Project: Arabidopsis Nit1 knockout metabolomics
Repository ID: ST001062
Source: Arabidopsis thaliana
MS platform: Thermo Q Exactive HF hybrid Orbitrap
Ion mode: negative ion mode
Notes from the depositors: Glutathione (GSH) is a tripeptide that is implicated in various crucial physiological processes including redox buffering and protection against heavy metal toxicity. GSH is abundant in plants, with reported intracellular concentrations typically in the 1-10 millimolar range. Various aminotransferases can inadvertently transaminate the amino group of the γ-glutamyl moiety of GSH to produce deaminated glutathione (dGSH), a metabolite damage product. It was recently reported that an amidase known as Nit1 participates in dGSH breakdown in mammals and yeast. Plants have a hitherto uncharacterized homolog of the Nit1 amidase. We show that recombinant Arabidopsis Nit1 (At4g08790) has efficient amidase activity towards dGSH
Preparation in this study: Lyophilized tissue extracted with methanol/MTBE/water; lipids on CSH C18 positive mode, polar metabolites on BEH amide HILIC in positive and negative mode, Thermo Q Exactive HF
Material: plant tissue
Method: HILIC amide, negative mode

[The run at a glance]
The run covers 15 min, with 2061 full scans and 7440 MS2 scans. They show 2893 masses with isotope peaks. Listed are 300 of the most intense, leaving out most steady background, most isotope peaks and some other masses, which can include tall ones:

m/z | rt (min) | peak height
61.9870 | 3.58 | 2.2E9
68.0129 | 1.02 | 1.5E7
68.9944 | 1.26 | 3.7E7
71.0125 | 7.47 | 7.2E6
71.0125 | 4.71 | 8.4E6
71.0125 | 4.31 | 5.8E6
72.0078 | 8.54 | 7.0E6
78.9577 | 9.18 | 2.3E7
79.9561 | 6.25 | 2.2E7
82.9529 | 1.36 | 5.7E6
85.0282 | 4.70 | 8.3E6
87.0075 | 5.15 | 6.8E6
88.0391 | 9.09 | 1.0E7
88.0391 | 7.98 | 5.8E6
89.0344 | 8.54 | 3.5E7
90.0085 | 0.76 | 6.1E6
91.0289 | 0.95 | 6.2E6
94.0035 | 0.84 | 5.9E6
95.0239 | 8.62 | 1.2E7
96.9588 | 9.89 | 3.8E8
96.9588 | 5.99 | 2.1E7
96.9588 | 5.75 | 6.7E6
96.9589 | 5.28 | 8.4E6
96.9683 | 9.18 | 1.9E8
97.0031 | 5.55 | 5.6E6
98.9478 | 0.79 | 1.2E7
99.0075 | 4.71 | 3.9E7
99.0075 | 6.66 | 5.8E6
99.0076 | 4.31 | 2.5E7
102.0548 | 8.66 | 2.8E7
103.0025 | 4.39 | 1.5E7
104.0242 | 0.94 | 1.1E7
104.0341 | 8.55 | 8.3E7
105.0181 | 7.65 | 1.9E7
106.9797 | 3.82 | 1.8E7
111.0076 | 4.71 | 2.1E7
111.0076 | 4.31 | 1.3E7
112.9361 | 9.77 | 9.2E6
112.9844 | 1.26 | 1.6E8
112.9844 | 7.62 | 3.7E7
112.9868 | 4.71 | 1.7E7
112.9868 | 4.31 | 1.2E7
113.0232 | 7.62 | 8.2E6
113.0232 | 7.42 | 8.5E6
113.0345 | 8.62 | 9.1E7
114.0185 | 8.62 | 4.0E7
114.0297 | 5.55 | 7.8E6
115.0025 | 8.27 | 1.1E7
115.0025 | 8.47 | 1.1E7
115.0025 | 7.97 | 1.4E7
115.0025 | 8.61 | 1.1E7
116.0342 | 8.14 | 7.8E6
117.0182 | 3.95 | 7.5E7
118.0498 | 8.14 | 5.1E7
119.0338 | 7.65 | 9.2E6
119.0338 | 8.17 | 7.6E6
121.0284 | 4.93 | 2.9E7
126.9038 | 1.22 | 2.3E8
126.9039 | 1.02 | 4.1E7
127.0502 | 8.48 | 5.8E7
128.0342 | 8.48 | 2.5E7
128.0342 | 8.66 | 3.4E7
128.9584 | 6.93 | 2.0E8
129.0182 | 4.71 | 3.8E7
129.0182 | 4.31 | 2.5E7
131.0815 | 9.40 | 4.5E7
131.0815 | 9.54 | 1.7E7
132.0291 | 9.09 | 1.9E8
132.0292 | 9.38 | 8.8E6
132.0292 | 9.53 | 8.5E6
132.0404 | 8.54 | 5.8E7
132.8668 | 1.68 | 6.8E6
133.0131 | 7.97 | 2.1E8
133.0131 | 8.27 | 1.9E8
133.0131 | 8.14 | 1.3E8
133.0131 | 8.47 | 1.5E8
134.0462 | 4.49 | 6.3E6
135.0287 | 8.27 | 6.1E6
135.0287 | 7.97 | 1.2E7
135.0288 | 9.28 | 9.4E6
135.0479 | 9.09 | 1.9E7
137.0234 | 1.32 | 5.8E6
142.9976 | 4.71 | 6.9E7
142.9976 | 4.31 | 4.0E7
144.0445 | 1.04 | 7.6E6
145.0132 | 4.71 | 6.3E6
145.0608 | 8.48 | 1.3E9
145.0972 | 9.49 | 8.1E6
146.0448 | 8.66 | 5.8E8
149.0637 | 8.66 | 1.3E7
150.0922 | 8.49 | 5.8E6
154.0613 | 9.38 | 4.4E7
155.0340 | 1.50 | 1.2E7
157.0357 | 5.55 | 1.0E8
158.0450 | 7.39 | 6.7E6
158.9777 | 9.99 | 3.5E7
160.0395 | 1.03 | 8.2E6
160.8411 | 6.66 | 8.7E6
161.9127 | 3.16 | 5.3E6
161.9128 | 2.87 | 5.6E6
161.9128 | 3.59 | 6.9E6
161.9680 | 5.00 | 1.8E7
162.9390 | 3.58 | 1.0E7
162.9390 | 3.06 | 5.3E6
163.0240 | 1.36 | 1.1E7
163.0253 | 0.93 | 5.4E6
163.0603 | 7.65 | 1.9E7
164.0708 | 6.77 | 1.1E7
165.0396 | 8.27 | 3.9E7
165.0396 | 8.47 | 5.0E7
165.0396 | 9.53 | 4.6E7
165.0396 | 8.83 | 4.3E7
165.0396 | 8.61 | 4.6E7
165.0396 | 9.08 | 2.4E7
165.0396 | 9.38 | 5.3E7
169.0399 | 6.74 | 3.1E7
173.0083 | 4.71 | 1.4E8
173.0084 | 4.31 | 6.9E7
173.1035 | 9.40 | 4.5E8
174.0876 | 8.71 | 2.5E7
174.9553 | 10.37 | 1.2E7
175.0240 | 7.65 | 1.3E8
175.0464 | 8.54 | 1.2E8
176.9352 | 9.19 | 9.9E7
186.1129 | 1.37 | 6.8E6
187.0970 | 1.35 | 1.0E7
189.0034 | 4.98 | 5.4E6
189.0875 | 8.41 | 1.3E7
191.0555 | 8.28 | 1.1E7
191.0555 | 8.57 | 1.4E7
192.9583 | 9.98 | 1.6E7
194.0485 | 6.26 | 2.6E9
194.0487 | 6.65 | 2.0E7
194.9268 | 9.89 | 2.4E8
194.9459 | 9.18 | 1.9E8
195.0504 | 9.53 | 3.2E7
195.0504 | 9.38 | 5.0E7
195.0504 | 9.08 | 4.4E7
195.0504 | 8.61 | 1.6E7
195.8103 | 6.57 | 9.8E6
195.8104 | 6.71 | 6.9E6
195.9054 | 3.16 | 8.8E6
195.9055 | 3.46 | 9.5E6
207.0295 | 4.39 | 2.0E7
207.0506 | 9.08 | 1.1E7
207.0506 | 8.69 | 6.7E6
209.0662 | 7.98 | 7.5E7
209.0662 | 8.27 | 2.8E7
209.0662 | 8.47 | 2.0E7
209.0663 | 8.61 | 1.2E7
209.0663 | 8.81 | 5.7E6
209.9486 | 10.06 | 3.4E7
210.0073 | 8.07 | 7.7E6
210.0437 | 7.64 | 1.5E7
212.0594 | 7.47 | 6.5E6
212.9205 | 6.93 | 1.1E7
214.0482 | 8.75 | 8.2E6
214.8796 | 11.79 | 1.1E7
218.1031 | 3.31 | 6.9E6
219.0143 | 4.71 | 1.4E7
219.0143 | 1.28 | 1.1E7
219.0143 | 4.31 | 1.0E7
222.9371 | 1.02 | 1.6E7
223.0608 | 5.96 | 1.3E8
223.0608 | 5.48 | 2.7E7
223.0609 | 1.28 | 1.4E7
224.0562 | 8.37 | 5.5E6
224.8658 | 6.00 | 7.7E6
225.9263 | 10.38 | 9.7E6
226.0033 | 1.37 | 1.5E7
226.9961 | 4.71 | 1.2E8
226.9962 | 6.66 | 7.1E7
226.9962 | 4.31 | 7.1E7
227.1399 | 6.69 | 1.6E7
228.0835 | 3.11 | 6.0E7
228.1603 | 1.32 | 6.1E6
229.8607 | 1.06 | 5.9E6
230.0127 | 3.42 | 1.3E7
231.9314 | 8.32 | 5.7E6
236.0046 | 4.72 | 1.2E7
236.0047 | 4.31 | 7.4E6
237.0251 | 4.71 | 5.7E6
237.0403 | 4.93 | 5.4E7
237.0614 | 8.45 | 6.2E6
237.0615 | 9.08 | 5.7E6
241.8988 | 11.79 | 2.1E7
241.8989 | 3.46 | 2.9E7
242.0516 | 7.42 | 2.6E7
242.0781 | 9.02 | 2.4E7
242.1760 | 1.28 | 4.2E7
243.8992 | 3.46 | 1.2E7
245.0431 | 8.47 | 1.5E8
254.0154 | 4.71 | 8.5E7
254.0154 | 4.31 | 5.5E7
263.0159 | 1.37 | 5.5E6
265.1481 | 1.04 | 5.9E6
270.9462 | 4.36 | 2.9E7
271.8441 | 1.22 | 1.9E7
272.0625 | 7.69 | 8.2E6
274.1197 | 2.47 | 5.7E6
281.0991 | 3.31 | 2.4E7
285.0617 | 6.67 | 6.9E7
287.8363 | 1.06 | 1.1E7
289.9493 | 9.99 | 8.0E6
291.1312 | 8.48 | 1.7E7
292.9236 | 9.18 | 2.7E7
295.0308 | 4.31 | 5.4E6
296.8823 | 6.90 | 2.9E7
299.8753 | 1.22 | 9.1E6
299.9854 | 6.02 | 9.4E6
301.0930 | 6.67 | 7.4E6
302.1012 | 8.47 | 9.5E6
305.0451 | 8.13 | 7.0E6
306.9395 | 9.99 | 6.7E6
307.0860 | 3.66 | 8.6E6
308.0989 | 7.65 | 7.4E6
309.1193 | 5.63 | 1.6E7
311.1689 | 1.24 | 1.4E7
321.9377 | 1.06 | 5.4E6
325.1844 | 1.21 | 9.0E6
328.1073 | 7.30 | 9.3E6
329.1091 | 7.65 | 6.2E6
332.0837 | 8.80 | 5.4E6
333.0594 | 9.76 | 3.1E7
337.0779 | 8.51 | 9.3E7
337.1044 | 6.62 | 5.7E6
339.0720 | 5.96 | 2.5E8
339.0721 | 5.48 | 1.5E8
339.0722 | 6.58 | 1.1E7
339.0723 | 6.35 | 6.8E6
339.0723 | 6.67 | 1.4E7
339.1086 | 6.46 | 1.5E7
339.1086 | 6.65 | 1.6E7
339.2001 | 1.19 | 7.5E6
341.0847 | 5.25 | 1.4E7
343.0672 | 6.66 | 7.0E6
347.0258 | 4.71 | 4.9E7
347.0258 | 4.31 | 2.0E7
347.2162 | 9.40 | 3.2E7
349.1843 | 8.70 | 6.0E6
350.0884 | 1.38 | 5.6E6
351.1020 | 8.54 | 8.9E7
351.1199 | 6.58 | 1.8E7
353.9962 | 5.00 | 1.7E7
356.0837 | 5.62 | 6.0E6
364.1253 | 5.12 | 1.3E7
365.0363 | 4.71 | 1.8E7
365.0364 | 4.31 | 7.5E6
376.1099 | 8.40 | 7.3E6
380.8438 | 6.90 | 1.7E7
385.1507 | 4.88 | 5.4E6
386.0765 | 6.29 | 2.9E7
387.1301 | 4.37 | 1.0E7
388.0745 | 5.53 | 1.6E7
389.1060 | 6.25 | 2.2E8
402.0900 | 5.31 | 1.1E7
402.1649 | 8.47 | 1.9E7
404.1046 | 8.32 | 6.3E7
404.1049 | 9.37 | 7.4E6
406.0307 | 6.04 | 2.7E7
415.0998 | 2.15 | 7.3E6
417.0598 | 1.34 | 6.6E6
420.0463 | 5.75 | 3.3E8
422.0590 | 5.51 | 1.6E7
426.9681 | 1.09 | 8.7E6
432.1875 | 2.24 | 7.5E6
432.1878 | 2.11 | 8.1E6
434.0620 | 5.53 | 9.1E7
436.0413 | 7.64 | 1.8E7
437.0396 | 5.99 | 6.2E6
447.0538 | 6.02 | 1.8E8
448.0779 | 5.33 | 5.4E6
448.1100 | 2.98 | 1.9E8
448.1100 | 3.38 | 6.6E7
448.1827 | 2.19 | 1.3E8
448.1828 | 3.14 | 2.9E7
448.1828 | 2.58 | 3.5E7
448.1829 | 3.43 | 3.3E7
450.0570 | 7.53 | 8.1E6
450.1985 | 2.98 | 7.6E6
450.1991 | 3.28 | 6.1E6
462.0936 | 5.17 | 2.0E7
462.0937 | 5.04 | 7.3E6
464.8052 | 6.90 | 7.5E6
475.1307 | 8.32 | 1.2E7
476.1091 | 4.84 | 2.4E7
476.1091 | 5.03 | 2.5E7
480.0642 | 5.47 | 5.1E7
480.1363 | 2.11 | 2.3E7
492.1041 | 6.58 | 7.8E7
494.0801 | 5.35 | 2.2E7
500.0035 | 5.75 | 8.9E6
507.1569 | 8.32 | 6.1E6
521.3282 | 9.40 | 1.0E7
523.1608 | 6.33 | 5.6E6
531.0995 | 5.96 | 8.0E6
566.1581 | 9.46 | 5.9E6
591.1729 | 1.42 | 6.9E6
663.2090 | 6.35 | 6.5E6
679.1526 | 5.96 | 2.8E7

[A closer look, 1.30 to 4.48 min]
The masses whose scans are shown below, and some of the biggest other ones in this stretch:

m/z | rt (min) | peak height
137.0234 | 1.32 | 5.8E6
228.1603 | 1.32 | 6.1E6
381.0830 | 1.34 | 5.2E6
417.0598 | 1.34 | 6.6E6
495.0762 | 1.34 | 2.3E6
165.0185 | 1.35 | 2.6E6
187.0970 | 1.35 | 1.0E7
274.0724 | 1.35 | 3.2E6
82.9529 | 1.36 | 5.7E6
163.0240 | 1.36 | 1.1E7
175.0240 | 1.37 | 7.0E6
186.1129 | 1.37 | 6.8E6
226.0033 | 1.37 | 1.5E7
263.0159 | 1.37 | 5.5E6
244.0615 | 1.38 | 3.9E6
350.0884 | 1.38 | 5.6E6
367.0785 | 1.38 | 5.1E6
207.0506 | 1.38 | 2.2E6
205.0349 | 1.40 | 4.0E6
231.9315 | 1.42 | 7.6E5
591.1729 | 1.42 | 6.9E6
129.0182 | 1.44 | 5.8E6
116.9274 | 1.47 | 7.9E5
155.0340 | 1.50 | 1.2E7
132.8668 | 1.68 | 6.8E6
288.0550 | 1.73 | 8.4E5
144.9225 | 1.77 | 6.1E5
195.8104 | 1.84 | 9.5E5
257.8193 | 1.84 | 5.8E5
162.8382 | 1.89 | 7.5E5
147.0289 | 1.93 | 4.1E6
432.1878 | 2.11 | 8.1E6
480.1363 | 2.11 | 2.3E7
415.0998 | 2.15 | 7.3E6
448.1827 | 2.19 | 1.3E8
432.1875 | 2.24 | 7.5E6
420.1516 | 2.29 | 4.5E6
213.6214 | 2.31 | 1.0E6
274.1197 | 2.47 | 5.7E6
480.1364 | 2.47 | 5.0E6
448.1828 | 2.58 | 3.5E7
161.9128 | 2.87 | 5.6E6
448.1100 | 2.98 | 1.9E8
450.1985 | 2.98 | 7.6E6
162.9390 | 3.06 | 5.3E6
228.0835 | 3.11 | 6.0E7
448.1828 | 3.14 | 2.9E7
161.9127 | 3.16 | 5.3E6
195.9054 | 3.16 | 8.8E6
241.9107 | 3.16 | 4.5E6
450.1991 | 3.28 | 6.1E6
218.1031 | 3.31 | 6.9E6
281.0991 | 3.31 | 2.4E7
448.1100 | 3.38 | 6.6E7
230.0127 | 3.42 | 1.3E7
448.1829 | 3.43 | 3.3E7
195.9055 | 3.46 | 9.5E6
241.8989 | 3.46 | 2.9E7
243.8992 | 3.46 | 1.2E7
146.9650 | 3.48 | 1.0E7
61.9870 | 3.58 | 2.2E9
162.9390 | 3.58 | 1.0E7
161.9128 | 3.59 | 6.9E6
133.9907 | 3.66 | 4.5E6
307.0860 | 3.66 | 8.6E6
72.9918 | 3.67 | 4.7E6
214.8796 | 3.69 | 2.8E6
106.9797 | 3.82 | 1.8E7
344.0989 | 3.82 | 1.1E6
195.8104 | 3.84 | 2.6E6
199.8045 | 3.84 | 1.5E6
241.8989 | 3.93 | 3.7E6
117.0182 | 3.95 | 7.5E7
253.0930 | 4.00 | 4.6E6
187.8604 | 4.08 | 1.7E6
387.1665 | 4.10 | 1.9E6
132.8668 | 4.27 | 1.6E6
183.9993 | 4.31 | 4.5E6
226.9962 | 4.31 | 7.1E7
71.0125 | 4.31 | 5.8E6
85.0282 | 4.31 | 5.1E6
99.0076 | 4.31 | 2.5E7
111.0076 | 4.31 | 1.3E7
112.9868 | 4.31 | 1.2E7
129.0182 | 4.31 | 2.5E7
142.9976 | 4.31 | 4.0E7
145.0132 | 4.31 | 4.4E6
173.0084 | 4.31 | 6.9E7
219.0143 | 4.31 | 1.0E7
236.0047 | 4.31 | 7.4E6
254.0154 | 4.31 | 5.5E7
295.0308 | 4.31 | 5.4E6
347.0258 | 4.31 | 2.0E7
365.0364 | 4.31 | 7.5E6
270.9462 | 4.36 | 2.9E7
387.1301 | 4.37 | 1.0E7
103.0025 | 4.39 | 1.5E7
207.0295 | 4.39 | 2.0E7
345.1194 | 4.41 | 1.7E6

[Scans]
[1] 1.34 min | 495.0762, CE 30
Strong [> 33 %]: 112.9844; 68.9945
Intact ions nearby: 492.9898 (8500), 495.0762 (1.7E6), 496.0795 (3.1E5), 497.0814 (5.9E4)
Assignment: C19H18F3O12-; most likely C17H18O10 as [M+CF3COO]-. No structure assigned. This ion alone may not settle the call. Estimated probability 0.92.

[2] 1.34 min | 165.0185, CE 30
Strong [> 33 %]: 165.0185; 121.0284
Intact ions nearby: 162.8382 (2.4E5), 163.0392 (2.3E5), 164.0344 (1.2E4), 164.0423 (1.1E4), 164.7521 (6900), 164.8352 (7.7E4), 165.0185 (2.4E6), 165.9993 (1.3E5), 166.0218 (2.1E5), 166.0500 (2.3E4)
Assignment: C8H5O4-; most likely C8H6O4 as [M-H]-. No structure assigned. Estimated probability 0.97.

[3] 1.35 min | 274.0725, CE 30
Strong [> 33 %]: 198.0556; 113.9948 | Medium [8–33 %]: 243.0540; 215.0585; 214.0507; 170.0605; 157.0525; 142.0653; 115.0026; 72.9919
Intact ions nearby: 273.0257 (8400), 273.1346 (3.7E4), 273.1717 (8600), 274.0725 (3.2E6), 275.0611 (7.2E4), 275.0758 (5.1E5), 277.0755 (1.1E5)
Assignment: Composition C14H12NO5-; not identified further. Estimated probability 0.92.

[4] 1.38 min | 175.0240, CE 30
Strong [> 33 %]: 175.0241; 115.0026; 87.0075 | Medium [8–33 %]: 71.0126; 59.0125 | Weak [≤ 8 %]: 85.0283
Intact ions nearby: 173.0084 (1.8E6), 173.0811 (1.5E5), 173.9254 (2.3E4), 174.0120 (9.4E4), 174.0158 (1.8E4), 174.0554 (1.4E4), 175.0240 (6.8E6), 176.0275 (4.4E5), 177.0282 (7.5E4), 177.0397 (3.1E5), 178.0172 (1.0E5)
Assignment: Assigned ions: 115.0026 C4H3O4-, 87.0075 C3H3O3-. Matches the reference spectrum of Ascorbic acid. Formula C6H8O6, ion [M-H]-, structure O=C1OC(C(O)CO)C(O)=C1O. Could also be OCC(O)c1oc(O)c(O)c1O. Class: Organoheterocyclic compounds / Dihydrofurans.

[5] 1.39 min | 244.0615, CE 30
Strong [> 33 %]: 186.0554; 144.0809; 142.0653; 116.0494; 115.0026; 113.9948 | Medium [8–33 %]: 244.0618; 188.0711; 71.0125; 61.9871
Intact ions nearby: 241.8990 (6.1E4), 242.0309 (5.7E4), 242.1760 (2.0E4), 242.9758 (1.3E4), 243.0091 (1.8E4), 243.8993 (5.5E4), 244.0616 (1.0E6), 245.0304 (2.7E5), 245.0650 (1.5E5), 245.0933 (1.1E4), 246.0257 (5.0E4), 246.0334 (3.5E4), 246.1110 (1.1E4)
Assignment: Assigned product ions: 186.0554 C11H8NO2-, 142.0653 C10H8N-, 116.0494 C8H6N-, 115.0026 C4H3O4-. Composition C13H10NO4-; not identified further. Estimated probability 0.99. Likely class: Indoles and derivatives.

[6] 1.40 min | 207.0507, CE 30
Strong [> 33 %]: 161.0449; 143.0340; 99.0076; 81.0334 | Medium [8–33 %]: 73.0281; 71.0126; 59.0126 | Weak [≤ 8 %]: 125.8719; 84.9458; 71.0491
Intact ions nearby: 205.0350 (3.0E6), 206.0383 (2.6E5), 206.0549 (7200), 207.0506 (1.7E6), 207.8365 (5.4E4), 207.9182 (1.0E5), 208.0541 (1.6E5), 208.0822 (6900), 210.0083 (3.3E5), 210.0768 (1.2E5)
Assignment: Composition C7H11O7-; not identified further. Estimated probability 1.00. Likely class: Lactones.

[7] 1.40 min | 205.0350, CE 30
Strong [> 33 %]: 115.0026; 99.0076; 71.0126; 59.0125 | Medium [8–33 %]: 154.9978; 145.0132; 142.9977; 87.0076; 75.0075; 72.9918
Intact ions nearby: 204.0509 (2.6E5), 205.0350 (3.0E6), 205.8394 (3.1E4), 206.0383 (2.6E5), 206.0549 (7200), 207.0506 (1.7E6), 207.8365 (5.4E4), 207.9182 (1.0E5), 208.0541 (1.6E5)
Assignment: Composition C7H9O7-; not identified further. Estimated probability 1.00.

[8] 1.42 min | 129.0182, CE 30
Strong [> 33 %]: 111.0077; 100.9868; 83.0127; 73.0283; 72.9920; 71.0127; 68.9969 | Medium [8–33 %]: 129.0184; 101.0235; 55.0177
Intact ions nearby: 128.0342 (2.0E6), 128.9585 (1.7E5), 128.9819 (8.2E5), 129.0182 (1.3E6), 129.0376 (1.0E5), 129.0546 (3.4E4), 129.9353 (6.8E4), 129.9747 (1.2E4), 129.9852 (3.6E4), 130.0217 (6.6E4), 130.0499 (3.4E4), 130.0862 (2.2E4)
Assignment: Composition C5H5O4-; not identified further. Estimated probability 0.92.

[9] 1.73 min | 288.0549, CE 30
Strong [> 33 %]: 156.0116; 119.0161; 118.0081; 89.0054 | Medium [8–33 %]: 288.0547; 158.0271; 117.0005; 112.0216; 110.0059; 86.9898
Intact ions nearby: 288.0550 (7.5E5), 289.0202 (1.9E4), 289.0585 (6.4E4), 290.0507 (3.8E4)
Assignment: Fragments: 156.0116 C6H6NO2S-, 119.0161 C4H7O2S-, 89.0054 C3H5OS-. C11H14NO6S- fits the precursor's mass; [M-H]- of C11H15NO6S. Structure not assigned.

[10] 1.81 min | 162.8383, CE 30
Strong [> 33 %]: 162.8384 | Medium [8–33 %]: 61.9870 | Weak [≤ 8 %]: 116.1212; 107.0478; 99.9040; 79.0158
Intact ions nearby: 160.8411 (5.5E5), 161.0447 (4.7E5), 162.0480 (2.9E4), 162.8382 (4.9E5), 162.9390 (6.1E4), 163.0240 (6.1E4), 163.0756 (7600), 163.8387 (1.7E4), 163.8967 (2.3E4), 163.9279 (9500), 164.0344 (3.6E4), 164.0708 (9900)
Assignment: Reads as inorganic or metal-containing ion. Estimated probability 0.65.

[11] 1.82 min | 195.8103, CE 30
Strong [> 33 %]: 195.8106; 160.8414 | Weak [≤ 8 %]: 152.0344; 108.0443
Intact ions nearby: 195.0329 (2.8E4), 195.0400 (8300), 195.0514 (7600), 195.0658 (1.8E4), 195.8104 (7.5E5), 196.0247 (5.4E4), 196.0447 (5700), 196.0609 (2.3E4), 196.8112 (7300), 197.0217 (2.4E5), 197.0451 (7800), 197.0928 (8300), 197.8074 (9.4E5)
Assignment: Reads as inorganic or metal-containing ion. Estimated probability 0.80.

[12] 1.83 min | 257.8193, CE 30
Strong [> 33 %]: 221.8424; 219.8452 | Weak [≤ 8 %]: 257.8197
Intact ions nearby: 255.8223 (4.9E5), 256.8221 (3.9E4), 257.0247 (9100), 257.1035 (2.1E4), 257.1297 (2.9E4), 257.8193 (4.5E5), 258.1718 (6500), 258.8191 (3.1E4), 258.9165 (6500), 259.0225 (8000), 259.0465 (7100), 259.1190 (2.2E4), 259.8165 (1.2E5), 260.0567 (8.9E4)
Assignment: Reads as inorganic or metal-containing ion. A better scan would help confirm this. Estimated probability 0.78.

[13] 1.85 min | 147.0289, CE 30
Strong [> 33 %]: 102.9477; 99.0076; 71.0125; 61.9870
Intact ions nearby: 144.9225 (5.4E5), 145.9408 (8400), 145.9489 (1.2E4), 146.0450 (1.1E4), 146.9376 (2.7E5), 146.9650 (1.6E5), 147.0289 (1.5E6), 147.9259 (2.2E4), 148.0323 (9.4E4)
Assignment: Best ion formula, uncertain: C5H7O5-. Estimated probability 0.81.

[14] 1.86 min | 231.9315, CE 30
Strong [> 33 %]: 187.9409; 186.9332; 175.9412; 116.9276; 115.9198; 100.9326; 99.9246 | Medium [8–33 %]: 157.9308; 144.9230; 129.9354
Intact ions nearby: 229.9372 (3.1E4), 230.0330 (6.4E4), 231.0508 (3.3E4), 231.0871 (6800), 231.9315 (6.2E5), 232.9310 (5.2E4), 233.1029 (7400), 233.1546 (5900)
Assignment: Reads as inorganic or metal-containing ion. Estimated probability 0.80.

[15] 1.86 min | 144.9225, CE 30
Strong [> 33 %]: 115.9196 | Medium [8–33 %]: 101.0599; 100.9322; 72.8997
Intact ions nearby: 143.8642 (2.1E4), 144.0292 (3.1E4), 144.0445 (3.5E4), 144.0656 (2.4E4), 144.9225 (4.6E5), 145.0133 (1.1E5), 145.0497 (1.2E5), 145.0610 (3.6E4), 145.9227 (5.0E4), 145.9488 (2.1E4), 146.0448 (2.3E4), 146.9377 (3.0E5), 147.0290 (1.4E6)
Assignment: Reads as inorganic or metal-containing ion. Estimated probability 0.80.

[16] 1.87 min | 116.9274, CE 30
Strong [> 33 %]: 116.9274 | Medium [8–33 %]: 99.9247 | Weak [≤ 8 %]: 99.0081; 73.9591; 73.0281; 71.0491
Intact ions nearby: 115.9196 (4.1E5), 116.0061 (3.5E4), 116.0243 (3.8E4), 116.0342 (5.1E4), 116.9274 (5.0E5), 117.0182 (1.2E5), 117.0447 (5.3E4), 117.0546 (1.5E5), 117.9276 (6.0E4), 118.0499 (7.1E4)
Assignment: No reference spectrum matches. No formula scored well.

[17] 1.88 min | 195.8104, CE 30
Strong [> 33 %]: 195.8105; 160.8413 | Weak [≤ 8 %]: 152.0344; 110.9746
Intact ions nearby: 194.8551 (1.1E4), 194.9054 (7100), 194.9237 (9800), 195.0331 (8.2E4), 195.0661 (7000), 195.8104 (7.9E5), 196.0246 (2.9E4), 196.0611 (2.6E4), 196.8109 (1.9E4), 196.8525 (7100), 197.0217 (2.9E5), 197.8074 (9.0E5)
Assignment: Reads as inorganic or metal-containing ion. A better scan would help confirm this. Estimated probability 0.78.

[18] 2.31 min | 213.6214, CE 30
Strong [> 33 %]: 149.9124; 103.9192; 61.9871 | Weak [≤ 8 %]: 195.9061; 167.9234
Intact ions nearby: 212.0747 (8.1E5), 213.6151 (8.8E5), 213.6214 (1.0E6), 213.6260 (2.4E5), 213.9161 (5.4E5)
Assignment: Reads as inorganic or metal-containing ion. Estimated probability 0.80. The spectrum may be mixed.

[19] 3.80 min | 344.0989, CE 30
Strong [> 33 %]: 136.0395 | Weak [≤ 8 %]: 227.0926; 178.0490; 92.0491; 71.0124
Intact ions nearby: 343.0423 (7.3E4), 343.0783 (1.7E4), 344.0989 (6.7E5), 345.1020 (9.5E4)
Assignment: Assigned product ions: 136.0395 C7H6NO2-, 92.0491 C6H6N-. Composition C14H18NO9-; not identified further. Estimated probability 0.95.
Possible structures for C13H17NO7 [M+HCOO]- (probability): anthraniloyl-O-glucose, Nc1ccccc1C(=O)OC1OC(CO)C(O)C(O)C1O, p=0.13; NC(=O)c1ccc(OC2OC(CO)C(O)C(O)C2O)cc1, p=0.05; p-PAPA-Glc, Nc1ccc(C(=O)OC2OC(CO)C(O)C(O)C2O)cc1, p=0.04; none of these, p=0.78

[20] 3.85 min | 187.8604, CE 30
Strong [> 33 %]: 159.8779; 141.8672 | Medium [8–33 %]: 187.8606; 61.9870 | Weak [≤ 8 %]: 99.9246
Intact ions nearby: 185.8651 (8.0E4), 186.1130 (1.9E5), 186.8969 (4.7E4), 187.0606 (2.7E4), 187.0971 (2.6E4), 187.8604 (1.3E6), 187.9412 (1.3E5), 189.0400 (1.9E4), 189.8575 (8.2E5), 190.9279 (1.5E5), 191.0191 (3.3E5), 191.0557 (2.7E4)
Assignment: Reads as inorganic or metal-containing ion. Estimated probability 0.80.

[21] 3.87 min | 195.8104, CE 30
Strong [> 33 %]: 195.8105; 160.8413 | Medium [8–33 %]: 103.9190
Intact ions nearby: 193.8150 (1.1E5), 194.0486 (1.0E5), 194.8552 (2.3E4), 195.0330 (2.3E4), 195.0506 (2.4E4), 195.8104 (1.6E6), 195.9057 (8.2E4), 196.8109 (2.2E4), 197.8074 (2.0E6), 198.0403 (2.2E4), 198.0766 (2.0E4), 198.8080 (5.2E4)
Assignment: Reads as inorganic or metal-containing ion. Estimated probability 0.80.

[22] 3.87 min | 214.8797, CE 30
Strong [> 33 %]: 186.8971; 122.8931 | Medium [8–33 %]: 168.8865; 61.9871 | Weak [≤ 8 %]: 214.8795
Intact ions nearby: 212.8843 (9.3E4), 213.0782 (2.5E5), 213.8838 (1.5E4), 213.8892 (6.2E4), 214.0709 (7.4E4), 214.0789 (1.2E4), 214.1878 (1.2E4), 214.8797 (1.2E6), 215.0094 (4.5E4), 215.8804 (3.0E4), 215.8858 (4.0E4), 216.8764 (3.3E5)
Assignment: Reads as inorganic or metal-containing ion. Estimated probability 0.80.

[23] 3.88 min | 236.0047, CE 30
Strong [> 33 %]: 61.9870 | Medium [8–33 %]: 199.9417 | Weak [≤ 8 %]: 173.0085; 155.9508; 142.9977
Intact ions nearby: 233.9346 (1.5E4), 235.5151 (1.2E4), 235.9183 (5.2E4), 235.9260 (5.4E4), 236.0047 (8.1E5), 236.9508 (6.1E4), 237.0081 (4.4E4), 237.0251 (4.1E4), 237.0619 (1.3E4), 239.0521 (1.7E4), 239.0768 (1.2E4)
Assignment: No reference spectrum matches. Formula candidates: C6H6NO9- 0.83; C7H10NO4S2- 0.17.

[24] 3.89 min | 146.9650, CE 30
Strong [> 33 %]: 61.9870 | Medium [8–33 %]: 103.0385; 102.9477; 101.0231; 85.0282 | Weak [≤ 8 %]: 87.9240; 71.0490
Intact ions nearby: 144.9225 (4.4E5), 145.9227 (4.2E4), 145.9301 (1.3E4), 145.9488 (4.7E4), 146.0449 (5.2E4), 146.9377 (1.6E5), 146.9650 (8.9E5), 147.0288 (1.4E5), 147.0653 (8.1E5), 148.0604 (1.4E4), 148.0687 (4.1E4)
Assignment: Reads as inorganic or metal-containing ion. A better scan would help confirm this. Estimated probability 0.69. The spectrum may be mixed.

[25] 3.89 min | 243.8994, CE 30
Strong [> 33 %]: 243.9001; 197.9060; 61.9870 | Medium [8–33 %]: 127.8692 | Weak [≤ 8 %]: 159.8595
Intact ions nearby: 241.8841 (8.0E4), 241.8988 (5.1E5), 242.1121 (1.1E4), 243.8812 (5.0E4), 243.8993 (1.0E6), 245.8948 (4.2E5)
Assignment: Reads as inorganic or metal-containing ion. A better scan would help confirm this. Estimated probability 0.78.

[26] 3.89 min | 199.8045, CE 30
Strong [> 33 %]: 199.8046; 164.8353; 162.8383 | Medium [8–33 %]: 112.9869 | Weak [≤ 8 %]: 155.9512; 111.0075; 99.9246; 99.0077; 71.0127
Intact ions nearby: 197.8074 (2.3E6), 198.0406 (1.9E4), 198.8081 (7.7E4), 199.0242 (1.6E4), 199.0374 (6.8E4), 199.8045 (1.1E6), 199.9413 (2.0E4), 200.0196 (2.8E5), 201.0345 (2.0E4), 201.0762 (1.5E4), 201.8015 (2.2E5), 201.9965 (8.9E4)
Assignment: Reads as inorganic or metal-containing ion. Estimated probability 0.80.

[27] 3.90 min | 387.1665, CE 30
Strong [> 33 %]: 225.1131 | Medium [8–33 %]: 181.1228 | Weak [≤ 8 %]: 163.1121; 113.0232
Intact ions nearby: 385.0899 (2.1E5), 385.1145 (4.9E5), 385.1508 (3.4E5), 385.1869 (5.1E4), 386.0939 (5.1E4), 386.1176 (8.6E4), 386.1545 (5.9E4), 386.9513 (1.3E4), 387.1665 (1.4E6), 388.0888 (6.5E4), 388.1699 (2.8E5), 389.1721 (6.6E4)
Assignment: C18H27O9-; most likely C18H28O9 as [M-H]-. No structure assigned.

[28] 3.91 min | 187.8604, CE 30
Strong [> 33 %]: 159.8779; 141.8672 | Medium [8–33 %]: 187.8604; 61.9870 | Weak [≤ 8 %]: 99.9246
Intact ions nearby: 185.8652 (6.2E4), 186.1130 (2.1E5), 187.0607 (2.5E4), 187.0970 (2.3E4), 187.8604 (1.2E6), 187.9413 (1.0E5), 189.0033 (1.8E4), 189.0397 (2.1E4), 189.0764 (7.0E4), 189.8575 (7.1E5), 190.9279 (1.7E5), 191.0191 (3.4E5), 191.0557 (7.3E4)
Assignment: Reads as inorganic or metal-containing ion. Estimated probability 0.80.

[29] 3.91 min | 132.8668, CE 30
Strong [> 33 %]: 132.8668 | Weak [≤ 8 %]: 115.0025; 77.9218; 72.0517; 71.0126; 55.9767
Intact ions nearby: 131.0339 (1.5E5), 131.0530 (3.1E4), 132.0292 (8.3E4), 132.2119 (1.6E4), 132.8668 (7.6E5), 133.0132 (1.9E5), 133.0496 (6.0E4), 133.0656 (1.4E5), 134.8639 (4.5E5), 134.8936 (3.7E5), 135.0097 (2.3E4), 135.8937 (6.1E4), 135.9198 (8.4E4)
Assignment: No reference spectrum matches. No formula scored well.

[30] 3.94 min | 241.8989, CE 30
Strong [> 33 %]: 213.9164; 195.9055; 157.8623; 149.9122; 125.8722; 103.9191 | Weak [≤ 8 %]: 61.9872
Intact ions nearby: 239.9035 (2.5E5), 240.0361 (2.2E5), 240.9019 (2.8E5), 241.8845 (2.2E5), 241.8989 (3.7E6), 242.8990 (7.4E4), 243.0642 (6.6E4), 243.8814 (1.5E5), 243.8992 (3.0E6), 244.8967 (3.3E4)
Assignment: Reads as inorganic or metal-containing ion. Estimated probability 0.80.

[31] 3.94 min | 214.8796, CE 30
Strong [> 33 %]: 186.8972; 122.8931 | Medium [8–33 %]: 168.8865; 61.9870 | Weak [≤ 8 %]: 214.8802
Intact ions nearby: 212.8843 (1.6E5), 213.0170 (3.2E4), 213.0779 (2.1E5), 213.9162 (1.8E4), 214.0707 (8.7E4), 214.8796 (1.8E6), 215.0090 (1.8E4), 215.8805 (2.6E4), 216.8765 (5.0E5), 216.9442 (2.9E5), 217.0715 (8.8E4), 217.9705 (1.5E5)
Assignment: Reads as inorganic or metal-containing ion. Estimated probability 0.80.

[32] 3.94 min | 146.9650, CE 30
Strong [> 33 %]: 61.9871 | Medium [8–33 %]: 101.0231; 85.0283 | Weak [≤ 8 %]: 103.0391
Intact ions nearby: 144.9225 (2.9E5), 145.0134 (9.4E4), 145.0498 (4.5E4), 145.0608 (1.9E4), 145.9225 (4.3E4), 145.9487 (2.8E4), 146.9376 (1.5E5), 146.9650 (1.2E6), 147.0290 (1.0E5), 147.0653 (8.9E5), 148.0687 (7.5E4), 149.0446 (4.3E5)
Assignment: Reads as inorganic or metal-containing ion. A better scan would help confirm this. Estimated probability 0.73.

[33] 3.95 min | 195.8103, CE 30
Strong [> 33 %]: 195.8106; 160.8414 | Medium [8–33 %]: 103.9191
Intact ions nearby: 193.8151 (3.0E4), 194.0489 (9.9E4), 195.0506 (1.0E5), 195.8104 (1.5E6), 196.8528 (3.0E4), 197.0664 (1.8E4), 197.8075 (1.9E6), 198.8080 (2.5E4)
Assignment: Reads as inorganic or metal-containing ion. Estimated probability 0.80.

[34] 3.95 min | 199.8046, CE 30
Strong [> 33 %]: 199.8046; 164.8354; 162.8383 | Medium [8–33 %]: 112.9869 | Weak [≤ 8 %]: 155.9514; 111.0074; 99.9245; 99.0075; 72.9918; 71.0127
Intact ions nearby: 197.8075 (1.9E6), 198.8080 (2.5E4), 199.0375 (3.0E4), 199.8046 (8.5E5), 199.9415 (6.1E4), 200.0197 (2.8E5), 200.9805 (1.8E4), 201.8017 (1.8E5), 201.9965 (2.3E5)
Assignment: Reads as inorganic or metal-containing ion. Estimated probability 0.80.

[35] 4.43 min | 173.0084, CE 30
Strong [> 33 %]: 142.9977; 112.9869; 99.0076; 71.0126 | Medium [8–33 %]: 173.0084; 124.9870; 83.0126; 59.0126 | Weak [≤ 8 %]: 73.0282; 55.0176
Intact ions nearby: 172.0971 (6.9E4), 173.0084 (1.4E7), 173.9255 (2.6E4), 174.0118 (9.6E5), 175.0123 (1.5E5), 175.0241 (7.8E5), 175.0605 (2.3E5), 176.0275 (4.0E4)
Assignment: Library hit: Dehydroascorbic acid; C6H6O6; [M-H]-; O=C1OC(C(O)CO)C(=O)C1=O. No standard was run, so an isomer is possible.

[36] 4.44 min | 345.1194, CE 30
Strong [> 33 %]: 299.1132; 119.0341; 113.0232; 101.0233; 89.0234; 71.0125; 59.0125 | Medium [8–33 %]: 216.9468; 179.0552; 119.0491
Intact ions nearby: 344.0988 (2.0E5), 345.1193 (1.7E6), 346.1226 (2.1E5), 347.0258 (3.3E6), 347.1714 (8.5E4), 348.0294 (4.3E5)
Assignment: Composition C15H21O9-; not identified further. Estimated probability 1.00. Likely class: Organooxygen compounds.

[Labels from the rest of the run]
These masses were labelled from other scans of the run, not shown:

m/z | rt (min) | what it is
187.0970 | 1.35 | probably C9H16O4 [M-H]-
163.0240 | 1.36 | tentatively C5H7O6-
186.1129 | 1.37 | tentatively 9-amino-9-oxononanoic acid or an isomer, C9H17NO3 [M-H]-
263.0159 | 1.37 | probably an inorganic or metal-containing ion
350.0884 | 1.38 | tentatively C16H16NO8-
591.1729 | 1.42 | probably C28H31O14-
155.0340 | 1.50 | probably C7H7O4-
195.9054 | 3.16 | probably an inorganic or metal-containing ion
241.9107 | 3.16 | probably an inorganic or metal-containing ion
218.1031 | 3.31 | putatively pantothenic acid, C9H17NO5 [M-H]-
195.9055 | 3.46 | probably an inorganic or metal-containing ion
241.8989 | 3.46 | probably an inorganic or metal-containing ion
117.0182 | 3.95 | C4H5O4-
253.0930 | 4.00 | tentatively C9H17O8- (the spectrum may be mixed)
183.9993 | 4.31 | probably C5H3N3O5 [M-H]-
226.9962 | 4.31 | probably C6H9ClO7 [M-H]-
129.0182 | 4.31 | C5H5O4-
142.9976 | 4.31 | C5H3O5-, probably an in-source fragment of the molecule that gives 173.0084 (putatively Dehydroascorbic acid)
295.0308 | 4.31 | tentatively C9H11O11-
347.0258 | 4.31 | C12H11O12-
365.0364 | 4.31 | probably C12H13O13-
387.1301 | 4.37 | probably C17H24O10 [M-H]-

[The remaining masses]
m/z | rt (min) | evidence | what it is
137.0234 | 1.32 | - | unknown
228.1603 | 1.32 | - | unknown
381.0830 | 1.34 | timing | probably [M-H]- of the molecule that gives 495.0762 (C17H18O10)
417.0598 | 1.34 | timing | probably [M+Cl]- of the molecule that gives 495.0762 (C17H18O10)
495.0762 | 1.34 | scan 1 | probably C17H18O10 [M+CF3COO]-
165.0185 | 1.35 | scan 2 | probably C8H6O4 [M-H]-
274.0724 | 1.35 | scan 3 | C14H12NO5-
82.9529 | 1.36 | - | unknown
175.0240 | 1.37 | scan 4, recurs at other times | putatively Ascorbic acid or an isomer, C6H8O6 [M-H]- (perhaps background, or a peak's tail)
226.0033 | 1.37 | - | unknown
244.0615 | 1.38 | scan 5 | C13H10NO4-
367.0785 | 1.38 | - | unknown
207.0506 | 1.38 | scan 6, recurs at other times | C7H11O7- (perhaps background, or a peak's tail)
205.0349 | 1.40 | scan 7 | C7H9O7-
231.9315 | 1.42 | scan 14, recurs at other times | probably an inorganic or metal-containing ion (perhaps background, or a peak's tail)
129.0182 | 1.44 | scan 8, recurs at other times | C5H5O4- (perhaps background, or a peak's tail)
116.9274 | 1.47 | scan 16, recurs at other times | unknown (perhaps background, or a peak's tail)
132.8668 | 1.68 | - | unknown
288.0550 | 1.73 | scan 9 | probably C11H15NO6S [M-H]-
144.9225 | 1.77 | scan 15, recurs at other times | probably an inorganic or metal-containing ion (perhaps background, or a peak's tail)
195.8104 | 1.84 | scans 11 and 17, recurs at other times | probably an inorganic or metal-containing ion (perhaps background, or a peak's tail)
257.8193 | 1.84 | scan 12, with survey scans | probably an isotope peak of 255.8223
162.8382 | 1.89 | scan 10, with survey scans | probably an isotope peak of 160.8411
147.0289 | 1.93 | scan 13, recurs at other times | tentatively C5H7O5- (perhaps background, or a peak's tail)
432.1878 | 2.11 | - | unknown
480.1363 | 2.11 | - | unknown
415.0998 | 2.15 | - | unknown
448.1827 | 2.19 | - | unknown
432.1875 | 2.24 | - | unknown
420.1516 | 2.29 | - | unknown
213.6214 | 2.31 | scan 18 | probably an inorganic or metal-containing ion
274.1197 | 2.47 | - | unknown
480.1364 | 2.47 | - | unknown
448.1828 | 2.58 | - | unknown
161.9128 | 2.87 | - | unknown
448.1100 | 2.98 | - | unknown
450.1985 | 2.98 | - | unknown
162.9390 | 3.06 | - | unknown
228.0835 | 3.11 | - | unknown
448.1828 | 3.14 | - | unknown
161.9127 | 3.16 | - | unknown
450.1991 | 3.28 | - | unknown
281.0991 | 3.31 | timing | probably [M+NO3]- of the molecule that gives 218.1031 (putatively pantothenic acid)
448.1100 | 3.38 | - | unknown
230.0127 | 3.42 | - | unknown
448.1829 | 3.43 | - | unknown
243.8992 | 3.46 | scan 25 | probably an inorganic or metal-containing ion
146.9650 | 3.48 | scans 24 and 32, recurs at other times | probably an inorganic or metal-containing ion (perhaps background, or a peak's tail)
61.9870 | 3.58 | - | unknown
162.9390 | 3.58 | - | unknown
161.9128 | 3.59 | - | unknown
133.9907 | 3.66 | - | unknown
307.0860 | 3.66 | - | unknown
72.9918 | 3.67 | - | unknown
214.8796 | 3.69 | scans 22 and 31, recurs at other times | probably an inorganic or metal-containing ion (perhaps background, or a peak's tail)
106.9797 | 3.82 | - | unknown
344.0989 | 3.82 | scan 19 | C14H18NO9-
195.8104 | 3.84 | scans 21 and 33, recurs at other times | probably an inorganic or metal-containing ion (perhaps background, or a peak's tail)
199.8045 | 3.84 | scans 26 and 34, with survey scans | probably an isotope peak of 197.8074
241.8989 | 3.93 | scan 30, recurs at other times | probably an inorganic or metal-containing ion (perhaps background, or a peak's tail)
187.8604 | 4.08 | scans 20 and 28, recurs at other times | probably an inorganic or metal-containing ion (perhaps background, or a peak's tail)
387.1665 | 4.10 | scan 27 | probably C18H28O9 [M-H]-
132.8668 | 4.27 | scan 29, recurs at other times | unknown (perhaps background, or a peak's tail)
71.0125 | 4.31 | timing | probably an in-source fragment of the molecule that gives 173.0084 (putatively Dehydroascorbic acid)
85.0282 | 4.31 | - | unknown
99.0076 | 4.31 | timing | probably an in-source fragment of the molecule that gives 173.0084 (putatively Dehydroascorbic acid)
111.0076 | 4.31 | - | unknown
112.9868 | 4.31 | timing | probably an in-source fragment of the molecule that gives 173.0084 (putatively Dehydroascorbic acid)
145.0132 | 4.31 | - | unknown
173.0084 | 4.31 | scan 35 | putatively Dehydroascorbic acid, C6H6O6 [M-H]-
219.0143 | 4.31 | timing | probably [M+HCOO]- of the molecule that gives 173.0084 (putatively Dehydroascorbic acid)
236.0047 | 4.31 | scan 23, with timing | probably [M+NO3]- of the molecule that gives 173.0084 (putatively Dehydroascorbic acid)
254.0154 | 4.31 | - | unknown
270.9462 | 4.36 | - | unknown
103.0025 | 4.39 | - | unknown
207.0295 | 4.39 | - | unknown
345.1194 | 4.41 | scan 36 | C15H21O9-

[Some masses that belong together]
- At 1.34 min, 3 masses probably come from one molecule, C17H18O10: 495.0762 [M+CF3COO]-, 381.0830 [M-H]- and 417.0598 [M+Cl]-.
- At 3.31 min, 2 masses probably come from one molecule, putatively pantothenic acid (C9H17NO5): 218.1031 [M-H]- and 281.0991 [M+NO3]-.
- At 4.31 min, 7 masses probably come from one molecule, putatively Dehydroascorbic acid (C6H6O6): 173.0084 [M-H]-, 219.0143 [M+HCOO]-, 236.0047 [M+NO3]-, 71.0125 fragment, 99.0076 fragment, 112.9868 fragment and 142.9976 fragment.